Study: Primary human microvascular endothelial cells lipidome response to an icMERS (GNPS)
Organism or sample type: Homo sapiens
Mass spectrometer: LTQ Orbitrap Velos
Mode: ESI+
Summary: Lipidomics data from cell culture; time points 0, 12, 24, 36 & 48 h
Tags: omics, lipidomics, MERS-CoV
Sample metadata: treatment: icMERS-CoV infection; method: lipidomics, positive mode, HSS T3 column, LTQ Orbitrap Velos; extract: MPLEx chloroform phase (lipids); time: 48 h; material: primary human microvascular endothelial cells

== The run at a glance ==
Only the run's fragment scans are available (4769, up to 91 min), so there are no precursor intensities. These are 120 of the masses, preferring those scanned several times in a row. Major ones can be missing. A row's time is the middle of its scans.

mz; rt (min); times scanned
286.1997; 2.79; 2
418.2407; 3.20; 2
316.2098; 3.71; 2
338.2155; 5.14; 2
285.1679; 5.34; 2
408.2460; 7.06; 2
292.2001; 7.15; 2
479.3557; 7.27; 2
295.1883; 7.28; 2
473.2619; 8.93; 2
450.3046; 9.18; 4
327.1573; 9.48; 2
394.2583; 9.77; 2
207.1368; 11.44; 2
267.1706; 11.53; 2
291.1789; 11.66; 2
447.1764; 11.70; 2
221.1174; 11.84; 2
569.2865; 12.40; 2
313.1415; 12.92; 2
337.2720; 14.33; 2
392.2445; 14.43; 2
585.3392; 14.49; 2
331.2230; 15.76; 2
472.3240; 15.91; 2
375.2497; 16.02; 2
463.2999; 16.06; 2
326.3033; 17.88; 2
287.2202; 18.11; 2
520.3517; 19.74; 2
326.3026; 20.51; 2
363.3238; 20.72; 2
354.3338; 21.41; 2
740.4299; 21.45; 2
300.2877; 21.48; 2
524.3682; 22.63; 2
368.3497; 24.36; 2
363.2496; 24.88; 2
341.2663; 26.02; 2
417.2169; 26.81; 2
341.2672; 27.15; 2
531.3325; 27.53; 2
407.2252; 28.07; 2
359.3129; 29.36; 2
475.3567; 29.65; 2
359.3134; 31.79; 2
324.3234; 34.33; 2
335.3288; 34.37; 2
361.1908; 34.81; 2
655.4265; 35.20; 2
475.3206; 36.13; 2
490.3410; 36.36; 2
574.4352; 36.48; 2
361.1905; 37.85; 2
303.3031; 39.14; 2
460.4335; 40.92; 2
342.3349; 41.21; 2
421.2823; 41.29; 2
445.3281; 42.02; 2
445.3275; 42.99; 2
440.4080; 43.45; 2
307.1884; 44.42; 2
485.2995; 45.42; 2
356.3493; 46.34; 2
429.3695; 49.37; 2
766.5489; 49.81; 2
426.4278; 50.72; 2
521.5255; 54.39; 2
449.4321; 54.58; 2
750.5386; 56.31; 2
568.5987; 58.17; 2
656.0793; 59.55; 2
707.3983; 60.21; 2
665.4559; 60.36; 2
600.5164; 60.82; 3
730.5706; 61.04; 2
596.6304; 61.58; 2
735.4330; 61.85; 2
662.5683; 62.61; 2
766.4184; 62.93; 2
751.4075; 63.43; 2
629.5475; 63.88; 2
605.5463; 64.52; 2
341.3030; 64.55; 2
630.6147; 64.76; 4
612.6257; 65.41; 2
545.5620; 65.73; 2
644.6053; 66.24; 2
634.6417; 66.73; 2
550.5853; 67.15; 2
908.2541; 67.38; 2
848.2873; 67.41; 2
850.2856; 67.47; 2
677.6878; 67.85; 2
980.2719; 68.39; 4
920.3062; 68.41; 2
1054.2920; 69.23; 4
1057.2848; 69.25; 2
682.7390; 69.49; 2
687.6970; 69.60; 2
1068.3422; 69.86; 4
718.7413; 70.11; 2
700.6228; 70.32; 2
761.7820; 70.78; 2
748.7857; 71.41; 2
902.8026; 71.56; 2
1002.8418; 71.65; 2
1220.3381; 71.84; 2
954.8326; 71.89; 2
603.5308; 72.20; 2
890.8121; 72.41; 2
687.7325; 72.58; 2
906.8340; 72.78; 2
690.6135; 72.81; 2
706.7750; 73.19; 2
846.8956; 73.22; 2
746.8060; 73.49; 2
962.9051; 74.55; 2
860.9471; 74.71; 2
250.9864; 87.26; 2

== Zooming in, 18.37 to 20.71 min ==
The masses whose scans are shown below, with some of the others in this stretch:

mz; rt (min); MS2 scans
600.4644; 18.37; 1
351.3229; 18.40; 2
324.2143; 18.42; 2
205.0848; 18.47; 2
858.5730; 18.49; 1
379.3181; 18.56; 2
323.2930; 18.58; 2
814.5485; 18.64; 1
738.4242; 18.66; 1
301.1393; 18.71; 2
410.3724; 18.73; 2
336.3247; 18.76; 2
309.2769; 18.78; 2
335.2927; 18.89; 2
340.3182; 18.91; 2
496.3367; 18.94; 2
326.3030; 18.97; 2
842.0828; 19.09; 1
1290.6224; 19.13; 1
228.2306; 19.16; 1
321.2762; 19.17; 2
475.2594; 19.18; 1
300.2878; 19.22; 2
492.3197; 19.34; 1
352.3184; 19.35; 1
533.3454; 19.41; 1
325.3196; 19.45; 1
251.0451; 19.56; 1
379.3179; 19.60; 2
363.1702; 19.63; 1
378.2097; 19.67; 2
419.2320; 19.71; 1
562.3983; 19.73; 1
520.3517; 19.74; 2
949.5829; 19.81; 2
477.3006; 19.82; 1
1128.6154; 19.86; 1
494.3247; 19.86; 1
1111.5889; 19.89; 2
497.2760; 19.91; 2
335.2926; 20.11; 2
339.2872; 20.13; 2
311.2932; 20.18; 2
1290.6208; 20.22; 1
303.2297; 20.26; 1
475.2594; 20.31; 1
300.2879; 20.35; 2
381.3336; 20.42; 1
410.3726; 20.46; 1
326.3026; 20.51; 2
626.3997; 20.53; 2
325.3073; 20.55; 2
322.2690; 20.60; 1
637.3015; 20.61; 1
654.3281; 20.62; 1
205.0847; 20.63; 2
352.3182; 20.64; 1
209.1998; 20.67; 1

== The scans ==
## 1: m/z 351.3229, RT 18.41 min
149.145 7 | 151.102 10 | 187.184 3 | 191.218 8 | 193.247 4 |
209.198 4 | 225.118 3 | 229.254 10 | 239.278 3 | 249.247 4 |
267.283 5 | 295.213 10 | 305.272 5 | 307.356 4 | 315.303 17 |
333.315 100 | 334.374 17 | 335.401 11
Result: Tentative composition C23H43O2+. Estimated probability 0.61.
Assigned peaks: 315.303: C23H39+; 333.315: C23H41O+

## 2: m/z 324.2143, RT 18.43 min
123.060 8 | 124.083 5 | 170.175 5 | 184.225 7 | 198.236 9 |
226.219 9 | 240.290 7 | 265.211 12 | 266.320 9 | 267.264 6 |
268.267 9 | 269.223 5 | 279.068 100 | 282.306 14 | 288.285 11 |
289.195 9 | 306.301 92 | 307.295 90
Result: Tentative composition C18H30NO4+. Some main peaks are unassigned, so the spectrum may be mixed.

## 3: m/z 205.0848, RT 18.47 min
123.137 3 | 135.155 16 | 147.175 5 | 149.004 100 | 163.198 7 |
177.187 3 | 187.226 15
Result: Composition C12H13O3+; not identified further. This scan alone may not settle the call. Some main peaks are unassigned, so the spectrum may be mixed.

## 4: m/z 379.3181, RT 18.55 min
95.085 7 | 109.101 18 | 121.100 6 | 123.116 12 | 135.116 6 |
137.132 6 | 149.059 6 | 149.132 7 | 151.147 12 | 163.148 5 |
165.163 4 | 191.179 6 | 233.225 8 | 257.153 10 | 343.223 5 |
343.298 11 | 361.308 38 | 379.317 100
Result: Composition C24H43O3+; not identified further. Estimated probability 0.98.
Assigned peaks: 95.085: C7H11+; 109.101: C8H13+; 121.100: C9H13+; 123.116: C9H15+; 135.116: C10H15+; 137.132: C10H17+; 149.059: C9H9O2+; 149.132: C11H17+; 151.147: C11H19+; 163.148: C12H19+; 165.163: C12H21+; 191.179: C14H23+; 233.225: C17H29+; 343.298: C24H39O+; 361.308: C24H41O2+; 379.317: C24H43O3+ precursor

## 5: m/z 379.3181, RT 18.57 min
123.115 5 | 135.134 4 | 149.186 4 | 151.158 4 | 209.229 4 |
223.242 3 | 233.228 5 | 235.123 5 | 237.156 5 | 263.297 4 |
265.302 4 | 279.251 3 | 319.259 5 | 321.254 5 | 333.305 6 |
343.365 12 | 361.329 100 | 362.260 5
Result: Composition C24H43O3+; not identified further. This scan alone may not settle the call. Some main peaks are unassigned, so the spectrum may be mixed.

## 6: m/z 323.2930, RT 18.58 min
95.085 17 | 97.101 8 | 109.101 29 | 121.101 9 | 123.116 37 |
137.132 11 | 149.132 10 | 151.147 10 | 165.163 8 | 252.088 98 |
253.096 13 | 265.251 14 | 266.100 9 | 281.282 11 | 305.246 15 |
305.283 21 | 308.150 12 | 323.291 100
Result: Composition C21H39O2+; not identified further. Estimated probability 0.99.
Assigned peaks: 95.085: C7H11+; 97.101: C7H13+; 109.101: C8H13+; 121.101: C9H13+; 123.116: C9H15+; 137.132: C10H17+; 149.132: C11H17+; 151.147: C11H19+; 165.163: C12H21+; 265.251: C18H33O+; 281.282: C19H37O+; 305.283: C21H37O+; 323.291: C21H39O2+ precursor

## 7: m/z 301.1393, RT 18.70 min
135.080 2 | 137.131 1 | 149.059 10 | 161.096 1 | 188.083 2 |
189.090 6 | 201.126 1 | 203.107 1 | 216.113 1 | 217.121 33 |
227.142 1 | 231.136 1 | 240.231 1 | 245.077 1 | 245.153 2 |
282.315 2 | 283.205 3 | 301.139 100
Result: Tentative composition C16H22NaO4+. The call may need more than this one scan. Estimated probability 0.60.
Chance of each structure for C16H22O4 [M+Na]+: Diisobutyl phthalate, CC(C)COC(=O)c1ccccc1C(=O)OCC(C)C, p=0.12; Dibutyl terephthalate, CCCCOC(=O)c1ccc(C(=O)OCCCC)cc1, p=0.05; other, p=0.83
Assigned peaks: 135.080: C9H11O+; 149.059: C9H9O2+; 189.090: C12H13O2+; 217.121: C14H17O2+; 301.139: C16H22NaO4+ precursor

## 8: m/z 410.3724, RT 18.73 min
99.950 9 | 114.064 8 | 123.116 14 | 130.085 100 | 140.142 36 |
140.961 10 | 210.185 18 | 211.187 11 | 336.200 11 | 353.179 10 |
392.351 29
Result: Tentative formulas, best first: C24H48N3O2+ 0.21. Low-mass fragments fit 140.142 C9H18N+, 130.085 C6H12NO2+, 123.116 C9H15+.

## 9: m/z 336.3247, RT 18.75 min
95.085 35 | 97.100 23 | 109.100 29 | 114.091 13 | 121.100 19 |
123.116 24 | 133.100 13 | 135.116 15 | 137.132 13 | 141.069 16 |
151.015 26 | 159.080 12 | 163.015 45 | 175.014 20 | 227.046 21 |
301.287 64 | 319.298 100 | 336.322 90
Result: Mass differences fit NH3 to 319.298, H2O + NH3 to 301.287. Low-mass fragments fit 137.132 C10H17+, 135.116 C10H15+, 133.100 C10H13+, 123.116 C9H15+, 121.100 C9H13+, 114.091 C6H12NO+, 109.100 C8H13+, 97.100 C7H13+, 95.085 C7H11+.

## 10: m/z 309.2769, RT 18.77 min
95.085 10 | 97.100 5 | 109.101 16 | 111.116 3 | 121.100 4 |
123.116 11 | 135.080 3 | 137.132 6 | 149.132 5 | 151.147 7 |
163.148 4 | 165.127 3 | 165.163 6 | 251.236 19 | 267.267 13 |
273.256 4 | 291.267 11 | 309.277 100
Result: Composition C20H37O2+; not identified further. Estimated probability 1.00.
Assigned peaks: 95.085: C7H11+; 97.100: C7H13+; 109.101: C8H13+; 111.116: C8H15+; 121.100: C9H13+; 123.116: C9H15+; 135.080: C9H11O+; 137.132: C10H17+; 149.132: C11H17+; 151.147: C11H19+; 163.148: C12H19+; 165.127: C11H17O+; 165.163: C12H21+; 251.236: C17H31O+; 267.267: C18H35O+; 273.256: C20H33+; 291.267: C20H35O+; 309.277: C20H37O2+ precursor

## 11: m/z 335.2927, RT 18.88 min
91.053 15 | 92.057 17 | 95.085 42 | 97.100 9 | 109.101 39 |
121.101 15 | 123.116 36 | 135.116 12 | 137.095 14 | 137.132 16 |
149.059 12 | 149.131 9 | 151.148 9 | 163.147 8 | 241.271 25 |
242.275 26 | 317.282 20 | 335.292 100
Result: Tentatively the lipid FA 22:3 (C22H38O2, [M+H]+). Estimated probability 0.52.
Assigned peaks: 91.053: C7H7+; 95.085: C7H11+; 97.100: C7H13+; 109.101: C8H13+; 121.101: C9H13+; 123.116: C9H15+; 135.116: C10H15+; 137.095: C9H13O+; 137.132: C10H17+; 149.131: C11H17+; 151.148: C11H19+; 163.147: C12H19+; 317.282: C22H37O+; 335.292: C22H39O2+ precursor

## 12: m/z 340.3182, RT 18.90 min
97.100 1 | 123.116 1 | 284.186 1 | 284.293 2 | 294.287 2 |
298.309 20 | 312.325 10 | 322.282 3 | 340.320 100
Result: Composition C21H42NO2+; not identified further. Estimated probability 1.00.
Assigned peaks: 284.293: C18H38NO+; 298.309: C19H40NO+; 312.325: C20H42NO+; 340.320: C21H42NO2+ precursor

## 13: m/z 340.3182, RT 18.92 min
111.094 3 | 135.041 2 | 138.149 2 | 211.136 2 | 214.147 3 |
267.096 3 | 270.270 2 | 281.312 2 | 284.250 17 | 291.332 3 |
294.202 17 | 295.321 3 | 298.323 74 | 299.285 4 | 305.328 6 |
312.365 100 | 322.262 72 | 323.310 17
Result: Composition C21H42NO2+; not identified further. This scan alone may not settle the call.

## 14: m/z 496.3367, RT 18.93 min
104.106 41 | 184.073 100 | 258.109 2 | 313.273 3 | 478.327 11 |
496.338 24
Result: Lipid: LPC 16:0 (C24H50NO7P, [M+H]+).
Assigned peaks: 104.106: C5H14NO+; 184.073: C5H15NO4P+; 478.327: C24H49NO6P+; 496.338: C24H51NO7P+ precursor

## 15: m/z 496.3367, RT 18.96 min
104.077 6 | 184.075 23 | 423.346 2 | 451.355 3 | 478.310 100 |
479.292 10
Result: Tentative composition C24H51NO7P+.

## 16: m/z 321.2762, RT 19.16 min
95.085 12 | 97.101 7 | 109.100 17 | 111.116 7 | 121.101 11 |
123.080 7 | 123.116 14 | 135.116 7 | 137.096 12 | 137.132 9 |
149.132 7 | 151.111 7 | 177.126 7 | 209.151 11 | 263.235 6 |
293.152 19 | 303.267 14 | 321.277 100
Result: Mass differences fit H2O to 303.267. Low-mass fragments fit 149.132 C11H17+, 137.132 C10H17+, 135.116 C10H15+, 121.101 C9H13+, 111.116 C8H15+, 109.100 C8H13+, 97.101 C7H13+, 95.085 C7H11+.

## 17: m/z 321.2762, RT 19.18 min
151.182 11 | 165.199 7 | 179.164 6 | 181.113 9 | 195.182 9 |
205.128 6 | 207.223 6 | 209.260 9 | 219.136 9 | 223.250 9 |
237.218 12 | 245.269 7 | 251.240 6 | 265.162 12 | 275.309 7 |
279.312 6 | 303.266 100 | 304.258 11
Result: Tentative composition C21H37O2+. Estimated probability 0.51.
Chance of each structure for C21H36O2 [M+H]+: 11,17-Dimethyl-5alpha-androstane-11beta,17beta-diol, CC1(O)CC2(C)C(CCC2(C)O)C2CCC3CCCCC3(C)C21, p=0.11; other, p=0.89
Assigned peaks: 303.266: C21H35O+

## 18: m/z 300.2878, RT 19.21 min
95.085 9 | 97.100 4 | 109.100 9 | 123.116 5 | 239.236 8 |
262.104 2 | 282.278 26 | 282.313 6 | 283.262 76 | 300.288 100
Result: Tentatively Palmitoylethanolamide, CCCCCCCCCCCCCCCC(=O)NCCO or a related isomer (C18H37NO2, [M+H]+). Estimated probability 0.59.
Assigned peaks: 95.085: C7H11+; 97.100: C7H13+; 109.100: C8H13+; 123.116: C9H15+; 239.236: C16H31O+; 282.278: C18H36NO+; 283.262: C18H35O2+; 300.288: C18H38NO2+ precursor

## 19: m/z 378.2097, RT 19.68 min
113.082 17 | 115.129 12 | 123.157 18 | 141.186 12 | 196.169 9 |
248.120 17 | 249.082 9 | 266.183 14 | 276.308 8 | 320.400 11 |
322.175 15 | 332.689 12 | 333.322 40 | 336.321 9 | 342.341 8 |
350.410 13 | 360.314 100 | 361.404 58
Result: Low-mass fragments fit 113.082 C4H9N4+.

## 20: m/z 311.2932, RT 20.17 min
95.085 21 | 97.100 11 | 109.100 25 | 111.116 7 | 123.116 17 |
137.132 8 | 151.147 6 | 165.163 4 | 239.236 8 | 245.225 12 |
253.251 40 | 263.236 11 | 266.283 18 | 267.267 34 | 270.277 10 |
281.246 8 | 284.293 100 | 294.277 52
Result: Tentative composition C20H39O2+. Some main peaks are unassigned, so the spectrum may be mixed.

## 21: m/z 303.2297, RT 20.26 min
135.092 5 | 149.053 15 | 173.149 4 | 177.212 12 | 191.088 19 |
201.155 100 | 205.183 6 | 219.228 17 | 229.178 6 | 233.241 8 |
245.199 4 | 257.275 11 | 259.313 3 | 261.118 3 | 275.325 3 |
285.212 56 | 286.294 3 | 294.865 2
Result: Tentative composition C20H31O2+. This scan alone may not settle the call. Some main peaks are unassigned, so the spectrum may be mixed.

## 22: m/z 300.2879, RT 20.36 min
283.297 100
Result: Composition C18H38NO2+; not identified further. Some main peaks are unassigned, so the spectrum may be mixed.

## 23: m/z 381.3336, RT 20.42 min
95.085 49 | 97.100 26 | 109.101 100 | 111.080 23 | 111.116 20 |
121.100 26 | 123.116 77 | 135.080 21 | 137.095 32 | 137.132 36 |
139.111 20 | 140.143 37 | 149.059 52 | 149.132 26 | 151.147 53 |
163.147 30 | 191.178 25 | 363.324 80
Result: Ion C24H45O3+, likely [M+H]+ of C24H44O3; structure open. Estimated probability 0.80.
Assigned peaks: 95.085: C7H11+; 97.100: C7H13+; 109.101: C8H13+; 111.080: C7H11O+; 111.116: C8H15+; 121.100: C9H13+; 123.116: C9H15+; 135.080: C9H11O+; 137.095: C9H13O+; 137.132: C10H17+; 139.111: C9H15O+; 149.132: C11H17+; 151.147: C11H19+; 163.147: C12H19+; 191.178: C14H23+; 363.324: C24H43O2+

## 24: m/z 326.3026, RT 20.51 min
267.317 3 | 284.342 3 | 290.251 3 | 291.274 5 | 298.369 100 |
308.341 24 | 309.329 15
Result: Composition C20H40NO2+; not identified further. This scan alone may not settle the call. Some main peaks are unassigned, so the spectrum may be mixed.

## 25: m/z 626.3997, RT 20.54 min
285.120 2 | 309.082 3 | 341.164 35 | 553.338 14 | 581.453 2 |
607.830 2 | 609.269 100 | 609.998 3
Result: Composition C37H56NO7+; not identified further. This scan alone may not settle the call. Some main peaks are unassigned, so the spectrum may be mixed.

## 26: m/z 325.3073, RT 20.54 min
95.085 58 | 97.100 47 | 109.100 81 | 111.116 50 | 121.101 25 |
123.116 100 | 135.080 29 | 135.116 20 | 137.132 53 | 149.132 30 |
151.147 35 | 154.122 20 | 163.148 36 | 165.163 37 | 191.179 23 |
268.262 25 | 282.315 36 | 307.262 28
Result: Ion C21H41O2+, likely [M+H]+ of C21H40O2; structure open. Estimated probability 0.87.
Assigned peaks: 95.085: C7H11+; 97.100: C7H13+; 109.100: C8H13+; 111.116: C8H15+; 121.101: C9H13+; 123.116: C9H15+; 135.116: C10H15+; 137.132: C10H17+; 149.132: C11H17+; 151.147: C11H19+; 163.148: C12H19+; 165.163: C12H21+

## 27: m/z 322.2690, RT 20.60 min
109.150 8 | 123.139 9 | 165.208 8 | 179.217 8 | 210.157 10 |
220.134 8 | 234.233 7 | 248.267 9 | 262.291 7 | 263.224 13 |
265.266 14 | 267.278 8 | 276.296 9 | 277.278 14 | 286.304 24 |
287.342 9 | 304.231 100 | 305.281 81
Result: Composition C18H37NNaO2+; not identified further. Another ion of the same compound would help confirm this.

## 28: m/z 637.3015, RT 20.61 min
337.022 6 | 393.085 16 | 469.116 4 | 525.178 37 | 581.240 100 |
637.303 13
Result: Tentative formulas, best first: C29H49O15+ 0.67; C33H51O8P2+ 0.26. Under C29H49O15+: assigned ions: 581.240 C25H41O15+, 525.178 C21H33O15+, 469.116 C17H25O15+, 393.085 C11H21O15+. Mass differences fit C4H8 to 581.240.

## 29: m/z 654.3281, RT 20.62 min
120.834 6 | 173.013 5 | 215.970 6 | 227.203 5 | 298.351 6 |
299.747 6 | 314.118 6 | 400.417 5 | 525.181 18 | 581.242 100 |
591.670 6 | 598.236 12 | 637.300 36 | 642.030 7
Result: Tentative composition C33H54NO8P2+. The call may need more than this one scan. Estimated probability 0.66.
Chance of each structure for C33H50O8P2 [M+NH4]+: CC(C)(C)c1ccc(OP2(=O)OCC3(CO2)COP(=O)(Oc2ccc(C(C)(C)C)cc2C(C)(C)C)OC3)c(C(C)(C)C)c1, p=0.34; other, p=0.66
Assigned peaks: 173.013: C3H11O4P2+; 581.242: C29H43O8P2+; 637.300: C33H51O8P2+

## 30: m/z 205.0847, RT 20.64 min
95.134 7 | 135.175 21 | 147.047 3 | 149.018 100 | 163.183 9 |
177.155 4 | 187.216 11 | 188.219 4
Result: Ion C12H13O3+, likely [M+H]+ of C12H12O3; structure open. Some main peaks are unassigned, so the spectrum may be mixed.

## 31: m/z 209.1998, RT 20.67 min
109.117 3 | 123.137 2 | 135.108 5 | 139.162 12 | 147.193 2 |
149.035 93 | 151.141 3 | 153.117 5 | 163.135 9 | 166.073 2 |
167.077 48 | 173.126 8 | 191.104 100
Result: Composition C13H25N2+; not identified further. This scan alone may not settle the call. Some main peaks are unassigned, so the spectrum may be mixed.

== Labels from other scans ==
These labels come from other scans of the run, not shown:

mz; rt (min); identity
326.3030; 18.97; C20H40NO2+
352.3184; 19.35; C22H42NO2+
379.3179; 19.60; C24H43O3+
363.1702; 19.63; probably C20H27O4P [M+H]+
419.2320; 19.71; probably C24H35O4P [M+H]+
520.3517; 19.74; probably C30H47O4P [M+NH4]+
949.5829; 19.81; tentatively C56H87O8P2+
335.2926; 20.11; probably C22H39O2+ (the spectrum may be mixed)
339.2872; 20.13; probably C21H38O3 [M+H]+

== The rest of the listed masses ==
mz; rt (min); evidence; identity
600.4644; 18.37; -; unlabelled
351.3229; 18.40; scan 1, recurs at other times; tentatively C23H43O2+ (perhaps background, or a peak's tail)
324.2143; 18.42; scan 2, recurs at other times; tentatively C18H30NO4+ (the spectrum may be mixed) (perhaps background, or a peak's tail)
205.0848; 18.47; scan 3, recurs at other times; probably C12H13O3+ (the spectrum may be mixed) (perhaps background, or a peak's tail)
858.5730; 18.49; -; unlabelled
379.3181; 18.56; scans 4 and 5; C24H43O3+
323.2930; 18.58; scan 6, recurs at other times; C21H39O2+ (perhaps background, or a peak's tail)
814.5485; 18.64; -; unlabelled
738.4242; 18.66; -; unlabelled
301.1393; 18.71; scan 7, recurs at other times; tentatively C16H22NaO4+ (perhaps background, or a peak's tail)
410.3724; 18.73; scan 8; unlabelled
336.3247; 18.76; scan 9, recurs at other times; unlabelled (perhaps background, or a peak's tail)
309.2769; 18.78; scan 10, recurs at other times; C20H37O2+ (perhaps background, or a peak's tail)
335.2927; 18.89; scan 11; tentatively FA 22:3, C22H38O2 [M+H]+
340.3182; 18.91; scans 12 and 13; C21H42NO2+
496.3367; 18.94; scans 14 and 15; LPC 16:0, C24H50NO7P [M+H]+
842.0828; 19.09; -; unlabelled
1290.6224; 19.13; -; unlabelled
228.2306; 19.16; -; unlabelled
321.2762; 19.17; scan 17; tentatively C21H37O2+
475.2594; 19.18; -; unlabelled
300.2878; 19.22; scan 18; tentatively Palmitoylethanolamide or an isomer, C18H37NO2 [M+H]+
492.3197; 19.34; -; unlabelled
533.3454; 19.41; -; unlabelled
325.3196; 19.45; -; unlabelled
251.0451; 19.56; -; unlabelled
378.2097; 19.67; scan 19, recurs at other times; unlabelled (perhaps background, or a peak's tail)
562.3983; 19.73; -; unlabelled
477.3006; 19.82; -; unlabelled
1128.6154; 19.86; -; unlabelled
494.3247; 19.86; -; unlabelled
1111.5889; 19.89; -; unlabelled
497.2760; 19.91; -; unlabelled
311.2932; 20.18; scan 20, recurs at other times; tentatively C20H39O2+ (the spectrum may be mixed) (perhaps background, or a peak's tail)
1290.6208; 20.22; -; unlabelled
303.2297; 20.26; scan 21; tentatively C20H31O2+ (the spectrum may be mixed)
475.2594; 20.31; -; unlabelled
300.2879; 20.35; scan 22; probably C18H38NO2+ (the spectrum may be mixed)
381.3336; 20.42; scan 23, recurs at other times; probably C24H44O3 [M+H]+ (perhaps background, or a peak's tail)
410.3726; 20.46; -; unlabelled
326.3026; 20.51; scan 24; probably C20H40NO2+ (the spectrum may be mixed)
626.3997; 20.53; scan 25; probably C37H56NO7+ (the spectrum may be mixed)
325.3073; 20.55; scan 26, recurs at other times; probably C21H40O2 [M+H]+ (perhaps background, or a peak's tail)
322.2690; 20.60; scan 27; probably C18H37NNaO2+
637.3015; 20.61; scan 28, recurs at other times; unlabelled (perhaps background, or a peak's tail)
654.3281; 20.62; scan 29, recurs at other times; tentatively C33H54NO8P2+ (perhaps background, or a peak's tail)
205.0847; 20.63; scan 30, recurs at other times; probably C12H12O3 [M+H]+ (the spectrum may be mixed) (perhaps background, or a peak's tail)
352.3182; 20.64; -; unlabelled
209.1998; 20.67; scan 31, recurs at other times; probably C13H25N2+ (the spectrum may be mixed) (perhaps background, or a peak's tail)